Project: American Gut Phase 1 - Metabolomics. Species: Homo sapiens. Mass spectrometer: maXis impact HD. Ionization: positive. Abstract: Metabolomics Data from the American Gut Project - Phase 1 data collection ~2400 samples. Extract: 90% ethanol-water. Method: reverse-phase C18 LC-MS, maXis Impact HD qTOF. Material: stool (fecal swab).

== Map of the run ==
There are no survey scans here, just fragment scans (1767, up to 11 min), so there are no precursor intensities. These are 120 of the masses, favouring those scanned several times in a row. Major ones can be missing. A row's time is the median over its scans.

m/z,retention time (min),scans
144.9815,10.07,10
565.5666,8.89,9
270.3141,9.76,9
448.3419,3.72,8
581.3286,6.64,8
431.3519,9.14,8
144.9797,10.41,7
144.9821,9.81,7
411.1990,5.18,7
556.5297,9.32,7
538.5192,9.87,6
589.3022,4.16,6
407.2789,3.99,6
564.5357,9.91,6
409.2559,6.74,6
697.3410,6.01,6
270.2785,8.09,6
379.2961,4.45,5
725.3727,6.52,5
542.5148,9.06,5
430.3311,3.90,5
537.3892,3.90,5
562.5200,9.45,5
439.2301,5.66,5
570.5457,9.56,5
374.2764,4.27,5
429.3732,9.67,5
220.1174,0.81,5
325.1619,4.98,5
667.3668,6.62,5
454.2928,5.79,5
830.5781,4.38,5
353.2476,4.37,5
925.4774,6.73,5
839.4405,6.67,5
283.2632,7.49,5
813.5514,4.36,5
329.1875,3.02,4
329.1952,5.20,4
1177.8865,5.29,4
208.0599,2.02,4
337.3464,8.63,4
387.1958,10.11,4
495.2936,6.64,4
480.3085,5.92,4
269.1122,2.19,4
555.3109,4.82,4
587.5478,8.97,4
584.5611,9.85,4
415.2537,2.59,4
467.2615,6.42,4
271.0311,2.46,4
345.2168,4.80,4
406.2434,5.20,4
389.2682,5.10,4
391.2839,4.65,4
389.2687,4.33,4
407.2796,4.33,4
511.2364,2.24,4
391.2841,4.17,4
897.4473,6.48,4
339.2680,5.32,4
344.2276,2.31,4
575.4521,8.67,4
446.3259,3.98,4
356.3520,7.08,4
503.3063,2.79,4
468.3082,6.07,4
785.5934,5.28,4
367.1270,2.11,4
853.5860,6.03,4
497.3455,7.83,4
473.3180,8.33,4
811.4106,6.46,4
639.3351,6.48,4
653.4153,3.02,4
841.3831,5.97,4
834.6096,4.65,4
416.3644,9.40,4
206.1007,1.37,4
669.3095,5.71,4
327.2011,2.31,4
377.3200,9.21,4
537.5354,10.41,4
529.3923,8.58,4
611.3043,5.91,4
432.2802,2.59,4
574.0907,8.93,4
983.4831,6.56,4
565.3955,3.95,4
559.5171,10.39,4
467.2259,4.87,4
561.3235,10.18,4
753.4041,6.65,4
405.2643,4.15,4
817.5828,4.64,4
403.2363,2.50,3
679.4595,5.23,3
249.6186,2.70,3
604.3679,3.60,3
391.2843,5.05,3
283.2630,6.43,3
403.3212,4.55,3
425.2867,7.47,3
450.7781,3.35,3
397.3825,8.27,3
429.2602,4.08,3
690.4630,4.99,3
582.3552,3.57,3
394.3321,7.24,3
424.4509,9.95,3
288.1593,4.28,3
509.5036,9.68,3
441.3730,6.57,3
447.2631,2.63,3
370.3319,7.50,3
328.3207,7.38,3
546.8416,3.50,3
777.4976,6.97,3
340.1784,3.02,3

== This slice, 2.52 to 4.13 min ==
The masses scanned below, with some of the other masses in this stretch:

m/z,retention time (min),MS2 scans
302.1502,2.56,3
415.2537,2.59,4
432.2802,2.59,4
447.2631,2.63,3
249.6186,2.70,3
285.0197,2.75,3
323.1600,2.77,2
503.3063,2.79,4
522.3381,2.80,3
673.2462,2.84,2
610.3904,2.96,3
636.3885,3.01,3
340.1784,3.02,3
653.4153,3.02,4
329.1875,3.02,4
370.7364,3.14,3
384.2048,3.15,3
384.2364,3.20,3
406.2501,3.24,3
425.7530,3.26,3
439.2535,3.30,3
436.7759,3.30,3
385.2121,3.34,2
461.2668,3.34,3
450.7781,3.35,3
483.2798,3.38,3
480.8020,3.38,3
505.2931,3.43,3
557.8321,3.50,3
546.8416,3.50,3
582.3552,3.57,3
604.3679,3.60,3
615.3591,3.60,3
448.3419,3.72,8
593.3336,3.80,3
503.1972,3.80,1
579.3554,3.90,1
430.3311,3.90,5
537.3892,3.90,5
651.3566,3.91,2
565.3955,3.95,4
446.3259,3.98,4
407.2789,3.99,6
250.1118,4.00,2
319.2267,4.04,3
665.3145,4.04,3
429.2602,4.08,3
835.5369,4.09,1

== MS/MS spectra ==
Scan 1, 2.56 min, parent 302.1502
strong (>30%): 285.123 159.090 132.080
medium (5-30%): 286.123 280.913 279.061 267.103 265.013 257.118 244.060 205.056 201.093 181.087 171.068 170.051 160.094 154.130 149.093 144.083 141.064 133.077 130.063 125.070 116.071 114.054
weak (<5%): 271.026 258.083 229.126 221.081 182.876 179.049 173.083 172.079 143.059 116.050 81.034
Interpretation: Likely formula C16H19N3O3 ([M+H]+, ion C16H20N3O3+).
Peak assignments: 285.123 C16H17N2O3+; 179.049 C13H7O+; 159.090 C10H11N2+; 143.059 C9H7N2+; 132.080 C9H10N+; 125.070 C6H9N2O+; 116.050 C8H6N+; 114.054 C5H8NO2+; 81.034 C5H5O+
Chance of each structure for C16H19N3O3 [M+H]+: trp-pro, NC(Cc1c[nH]c2ccccc12)C(=O)N1CCCC1C(=O)O: 0.44; NC(Cc1cc2ccccc2[nH]1)C(=O)N1CCCC1C(=O)O: 0.06; other: 0.50

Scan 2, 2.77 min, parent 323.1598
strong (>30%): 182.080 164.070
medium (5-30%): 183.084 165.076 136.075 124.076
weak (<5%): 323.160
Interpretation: Ion formula probably C16H23N2O5+.
Peak assignments: 323.160 C16H23N2O5+ precursor; 182.080 C9H12NO3+; 164.070 C9H10NO2+; 136.075 C8H10NO+; 124.076 C7H10NO+

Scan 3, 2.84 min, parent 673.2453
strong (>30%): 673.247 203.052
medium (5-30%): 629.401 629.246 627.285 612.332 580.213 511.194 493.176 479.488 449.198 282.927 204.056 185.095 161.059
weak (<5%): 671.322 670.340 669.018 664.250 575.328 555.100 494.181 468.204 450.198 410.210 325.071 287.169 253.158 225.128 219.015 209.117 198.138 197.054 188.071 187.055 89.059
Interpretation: Ion formula C32H42NaO14+; adduct and structure open.
Peak assignments: 673.247 C32H42NaO14+ precursor; 449.198 C18H34NaO11+; 325.071 C18H13O6+; 253.158 C18H21O+; 225.128 C16H17O+; 209.117 C12H17O3+; 203.052 C6H12NaO6+; 185.095 C13H13O+; 161.059 C10H9O2+; 89.059 C4H9O2+
Chance of each structure for C32H42O14 [M+Na]+: CC1(C)OC2CC(=O)OCC23C1CC(=O)C1(C)C3CCC(C)(C(OC2OC(CO)C(O)C(O)C2O)c2ccoc2)C12OC2C(=O)O: 0.19; other: 0.81

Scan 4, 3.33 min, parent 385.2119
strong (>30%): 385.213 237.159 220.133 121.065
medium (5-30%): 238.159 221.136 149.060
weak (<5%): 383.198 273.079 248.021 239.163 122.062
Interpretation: Ion formula C22H29N2O4+; adduct and structure open.
Peak assignments: 385.213 C22H29N2O4+ precursor; 238.159 C17H20N+; 237.159 C13H21N2O2+; 220.133 C13H18NO2+; 121.065 C8H9O+

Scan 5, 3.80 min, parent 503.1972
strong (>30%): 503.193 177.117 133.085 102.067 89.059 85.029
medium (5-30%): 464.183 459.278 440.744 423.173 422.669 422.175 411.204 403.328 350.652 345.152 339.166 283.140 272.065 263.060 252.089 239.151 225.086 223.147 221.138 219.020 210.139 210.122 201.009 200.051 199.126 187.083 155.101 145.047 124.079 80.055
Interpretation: Low-mass fragments fit 89.059 C4H9O2+, 85.029 C4H5O2+.

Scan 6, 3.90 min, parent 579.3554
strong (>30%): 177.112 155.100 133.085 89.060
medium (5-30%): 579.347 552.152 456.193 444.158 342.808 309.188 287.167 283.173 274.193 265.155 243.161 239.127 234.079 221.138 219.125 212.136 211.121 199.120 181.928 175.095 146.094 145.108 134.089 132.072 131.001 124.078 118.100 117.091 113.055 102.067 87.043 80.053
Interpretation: Ion formula probably C32H51O9+. This scan alone may not settle the call.
Peak assignments: 579.347 C32H51O9+ precursor; 283.173 C12H27O7+; 239.127 C13H19O4+; 175.095 C8H15O4+; 117.091 C6H13O2+; 87.043 C4H7O2+

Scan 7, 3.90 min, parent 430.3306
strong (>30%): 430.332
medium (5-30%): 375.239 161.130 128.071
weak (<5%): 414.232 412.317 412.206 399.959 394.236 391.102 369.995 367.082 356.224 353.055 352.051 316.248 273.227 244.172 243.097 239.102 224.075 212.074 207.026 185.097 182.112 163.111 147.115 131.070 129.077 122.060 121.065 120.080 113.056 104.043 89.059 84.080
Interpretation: Ion formula probably C27H44NO3+.

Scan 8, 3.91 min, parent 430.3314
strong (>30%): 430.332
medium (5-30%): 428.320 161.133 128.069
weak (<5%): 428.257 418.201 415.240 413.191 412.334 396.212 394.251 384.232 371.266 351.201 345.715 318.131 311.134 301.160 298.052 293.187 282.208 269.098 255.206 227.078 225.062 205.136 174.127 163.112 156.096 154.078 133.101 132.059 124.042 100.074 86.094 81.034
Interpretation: Ion formula probably C27H44NO3+.

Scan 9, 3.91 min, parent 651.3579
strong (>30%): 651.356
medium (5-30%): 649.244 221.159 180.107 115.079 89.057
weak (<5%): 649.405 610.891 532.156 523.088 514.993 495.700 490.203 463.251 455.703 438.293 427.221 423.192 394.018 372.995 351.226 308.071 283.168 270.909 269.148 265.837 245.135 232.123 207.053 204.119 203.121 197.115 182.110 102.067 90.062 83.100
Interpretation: Ion formula probably C29H56NaO14+. Another ion of the same compound would help confirm this.

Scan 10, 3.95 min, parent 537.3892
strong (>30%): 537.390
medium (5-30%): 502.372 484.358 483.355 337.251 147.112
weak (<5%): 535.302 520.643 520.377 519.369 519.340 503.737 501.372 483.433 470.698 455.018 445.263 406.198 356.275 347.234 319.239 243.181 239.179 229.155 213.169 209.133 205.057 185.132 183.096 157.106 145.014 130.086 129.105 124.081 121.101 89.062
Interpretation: Likely formula C30H52N2O6 ([M+H]+, ion C30H53N2O6+).

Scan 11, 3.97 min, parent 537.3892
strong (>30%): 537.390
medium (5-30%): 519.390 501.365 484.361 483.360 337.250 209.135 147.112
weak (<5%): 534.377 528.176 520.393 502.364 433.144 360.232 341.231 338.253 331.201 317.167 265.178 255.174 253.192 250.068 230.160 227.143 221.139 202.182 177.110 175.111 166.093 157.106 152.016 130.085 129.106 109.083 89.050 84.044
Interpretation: Ion formula C30H53N2O6+; adduct and structure open.

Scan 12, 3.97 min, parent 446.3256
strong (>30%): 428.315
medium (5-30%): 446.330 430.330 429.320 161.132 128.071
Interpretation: Ion formula C27H44NO4+; adduct and structure open. This scan alone may not settle the call.
Peak assignments: 446.330 C27H44NO4+ precursor; 428.315 C27H42NO3+; 161.132 C12H17+; 128.071 C6H10NO2+

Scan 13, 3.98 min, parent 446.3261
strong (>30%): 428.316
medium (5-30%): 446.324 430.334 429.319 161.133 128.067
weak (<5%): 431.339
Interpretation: Ion formula C27H44NO4+; adduct and structure open. This scan alone may not settle the call.
Peak assignments: 446.324 C27H44NO4+ precursor; 428.316 C27H42NO3+; 161.133 C12H17+

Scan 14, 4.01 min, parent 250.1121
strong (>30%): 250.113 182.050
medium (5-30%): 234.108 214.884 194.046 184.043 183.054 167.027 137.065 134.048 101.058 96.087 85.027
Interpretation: Ion formula probably C11H16N5S+. May be an in-source fragment.
Peak assignments: 250.113 C11H16N5S+ precursor; 182.050 C6H8N5S+

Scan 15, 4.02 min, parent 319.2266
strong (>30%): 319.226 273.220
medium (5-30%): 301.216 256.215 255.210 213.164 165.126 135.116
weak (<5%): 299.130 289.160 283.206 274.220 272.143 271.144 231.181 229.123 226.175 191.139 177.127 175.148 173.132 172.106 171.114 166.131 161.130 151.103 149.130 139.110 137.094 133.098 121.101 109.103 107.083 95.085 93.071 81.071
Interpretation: Ion formula C20H31O3+; adduct and structure open.
Peak assignments: 319.226 C20H31O3+ precursor; 301.216 C20H29O2+; 283.206 C20H27O+; 273.220 C19H29O+; 255.210 C19H27+; 213.164 C16H21+; 177.127 C12H17O+; 175.148 C13H19+; 173.132 C13H17+; 135.116 C10H15+; 121.101 C9H13+; 95.085 C7H11+; 93.071 C7H9+

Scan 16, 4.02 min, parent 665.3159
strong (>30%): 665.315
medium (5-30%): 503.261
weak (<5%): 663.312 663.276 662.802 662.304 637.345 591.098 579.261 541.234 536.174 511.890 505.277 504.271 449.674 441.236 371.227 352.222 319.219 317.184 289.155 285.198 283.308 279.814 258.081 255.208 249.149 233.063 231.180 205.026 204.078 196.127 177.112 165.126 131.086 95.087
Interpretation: Likely formula C32H50O13 ([M+Na]+, ion C32H50NaO13+). This scan alone may not settle the call.
Peak assignments: 665.315 C32H50NaO13+ precursor; 503.261 C26H40NaO8+; 371.227 C16H35O9+; 289.155 C19H22NaO+; 249.149 C15H21O3+; 233.063 C7H14NaO7+; 177.112 C8H17O4+
Chance of each structure for C32H50O13 [M+Na]+: Steviolbioside, C=C1CC23CCC4C(C)(C(=O)O)CCCC4(C)C2CCC1(OC1OC(CO)C(O)C(O)C1OC1OC(CO)C(O)C(O)C1O)C3: 0.26; CC(C)c1cc2c(c(O)c1OC1OC(CO)C(O)C(O)C1O)C1(C)CCC(OC3OC(CO)C(O)C(O)C3O)C(C)(C)C1CC2: 0.04; other: 0.70

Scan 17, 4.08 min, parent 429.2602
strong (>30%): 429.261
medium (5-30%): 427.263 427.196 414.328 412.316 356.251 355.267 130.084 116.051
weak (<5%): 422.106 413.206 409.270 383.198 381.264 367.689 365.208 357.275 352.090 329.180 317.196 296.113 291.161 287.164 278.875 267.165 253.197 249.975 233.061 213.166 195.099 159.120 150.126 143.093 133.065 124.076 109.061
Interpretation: Ion formula C24H38NaO5+; adduct and structure open. Another ion of the same compound would help confirm this.

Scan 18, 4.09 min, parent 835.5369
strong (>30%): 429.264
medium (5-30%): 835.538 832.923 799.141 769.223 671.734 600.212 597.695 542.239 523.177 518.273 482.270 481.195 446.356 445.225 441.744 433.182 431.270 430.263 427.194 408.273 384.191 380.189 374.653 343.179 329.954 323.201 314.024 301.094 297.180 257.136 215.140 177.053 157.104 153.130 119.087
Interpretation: Ion formula probably C48H76NaO10+. This scan alone may not settle the call.

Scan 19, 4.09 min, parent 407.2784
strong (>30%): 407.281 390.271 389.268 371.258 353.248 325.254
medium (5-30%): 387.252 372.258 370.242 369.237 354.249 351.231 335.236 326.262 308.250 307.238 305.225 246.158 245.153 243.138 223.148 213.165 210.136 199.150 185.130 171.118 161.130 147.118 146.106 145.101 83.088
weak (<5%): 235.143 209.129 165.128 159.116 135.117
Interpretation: [M+H]+ of C24H38O5; probably 3-alpha-7-beta-12-keto, CC(CCC(=O)O)C1CCC2C3C(O)CC4CC(O)CCC4(C)C3CC(=O)C12C or a near isomer. This scan alone may not settle the call.
Peak assignments: 407.281 C24H39O5+ precursor; 389.268 C24H37O4+; 371.258 C24H35O3+; 353.248 C24H33O2+; 335.236 C24H31O+; 305.225 C23H29+; 245.153 C16H21O2+; 223.148 C17H19+; 165.128 C11H17O+; 159.116 C12H15+; 145.101 C11H13+; 135.117 C10H15+
Chance of each structure for C24H38O5 [M+H]+: 3-alpha-7-beta-12-keto, CC(CCC(=O)O)C1CCC2C3C(O)CC4CC(O)CCC4(C)C3CC(=O)C12C: 0.39; 3alpha,12beta-Dihydroxy-11-oxo-5beta-cholan-24-oic Acid, CC(CCC(=O)O)C1CCC2C3CCC4CC(O)CCC4(C)C3C(=O)C(O)C12C: 0.03; other: 0.58

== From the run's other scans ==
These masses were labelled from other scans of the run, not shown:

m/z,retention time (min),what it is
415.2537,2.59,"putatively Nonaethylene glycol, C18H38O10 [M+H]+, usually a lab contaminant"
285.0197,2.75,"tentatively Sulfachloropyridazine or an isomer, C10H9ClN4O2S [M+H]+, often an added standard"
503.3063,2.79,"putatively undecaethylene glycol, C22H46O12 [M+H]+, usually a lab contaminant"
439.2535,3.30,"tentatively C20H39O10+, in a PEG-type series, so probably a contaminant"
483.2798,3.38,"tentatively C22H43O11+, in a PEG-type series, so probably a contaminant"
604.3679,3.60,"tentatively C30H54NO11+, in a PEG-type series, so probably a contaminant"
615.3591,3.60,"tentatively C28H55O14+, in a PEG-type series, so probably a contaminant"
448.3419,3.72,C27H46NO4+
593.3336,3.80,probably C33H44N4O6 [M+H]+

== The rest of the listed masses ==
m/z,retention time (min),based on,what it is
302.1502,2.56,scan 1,probably C16H19N3O3 [M+H]+
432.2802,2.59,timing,"probably [M+NH4]+ of the molecule that gives 415.2537 (putatively Nonaethylene glycol), usually a lab contaminant"
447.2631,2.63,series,"probably a PEG-type polymer or detergent, one of a series 44.026 Da apart in neutral mass"
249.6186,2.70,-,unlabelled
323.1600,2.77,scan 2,tentatively C16H23N2O5+
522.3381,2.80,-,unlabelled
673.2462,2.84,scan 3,C32H42NaO14+
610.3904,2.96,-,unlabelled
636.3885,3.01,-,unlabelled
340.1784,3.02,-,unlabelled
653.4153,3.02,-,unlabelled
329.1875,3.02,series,"probably a PEG-type polymer or detergent, one of a series 44.026 Da apart in neutral mass"
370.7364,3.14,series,"probably a PEG-type polymer or detergent, one of a series 44.026 Da apart in neutral mass"
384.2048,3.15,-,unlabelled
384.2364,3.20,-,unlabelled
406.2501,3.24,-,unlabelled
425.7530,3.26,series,"probably a PEG-type polymer or detergent, one of a series 44.026 Da apart in neutral mass"
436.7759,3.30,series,"probably a PEG-type polymer or detergent, one of a series 44.026 Da apart in neutral mass"
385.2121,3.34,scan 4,C22H29N2O4+
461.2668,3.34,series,"probably a PEG-type polymer or detergent, one of a series 44.026 Da apart in neutral mass"
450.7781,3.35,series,"probably a PEG-type polymer or detergent, one of a series 44.026 Da apart in neutral mass"
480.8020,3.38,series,"probably a PEG-type polymer or detergent, one of a series 44.026 Da apart in neutral mass"
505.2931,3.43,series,"probably a PEG-type polymer or detergent, one of a series 44.026 Da apart in neutral mass"
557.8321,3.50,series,"probably a PEG-type polymer or detergent, one of a series 44.026 Da apart in neutral mass"
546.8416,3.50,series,"probably a PEG-type polymer or detergent, one of a series 44.026 Da apart in neutral mass"
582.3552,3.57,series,"probably a PEG-type polymer or detergent, one of a series 44.026 Da apart in neutral mass"
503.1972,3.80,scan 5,unlabelled
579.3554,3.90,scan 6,tentatively C32H51O9+
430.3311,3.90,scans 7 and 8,tentatively C27H44NO3+
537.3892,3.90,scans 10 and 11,probably C30H52N2O6 [M+H]+
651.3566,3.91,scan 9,"tentatively C29H56NaO14+, in a PEG-type series, so probably a contaminant"
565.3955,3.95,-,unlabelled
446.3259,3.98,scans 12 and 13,probably C27H44NO4+
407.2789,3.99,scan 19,"likely 3-alpha-7-beta-12-keto or an isomer, C24H38O5 [M+H]+"
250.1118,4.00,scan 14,tentatively C11H16N5S+
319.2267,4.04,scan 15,C20H31O3+
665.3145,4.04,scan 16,probably C32H50O13 [M+Na]+
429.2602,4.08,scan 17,probably C24H38NaO5+
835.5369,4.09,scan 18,tentatively C48H76NaO10+

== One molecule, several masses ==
- At 2.59 min, 2 masses probably come from one molecule, putatively Nonaethylene glycol (C18H38O10), usually a lab contaminant: 415.2537 [M+H]+ and 432.2802 [M+NH4]+.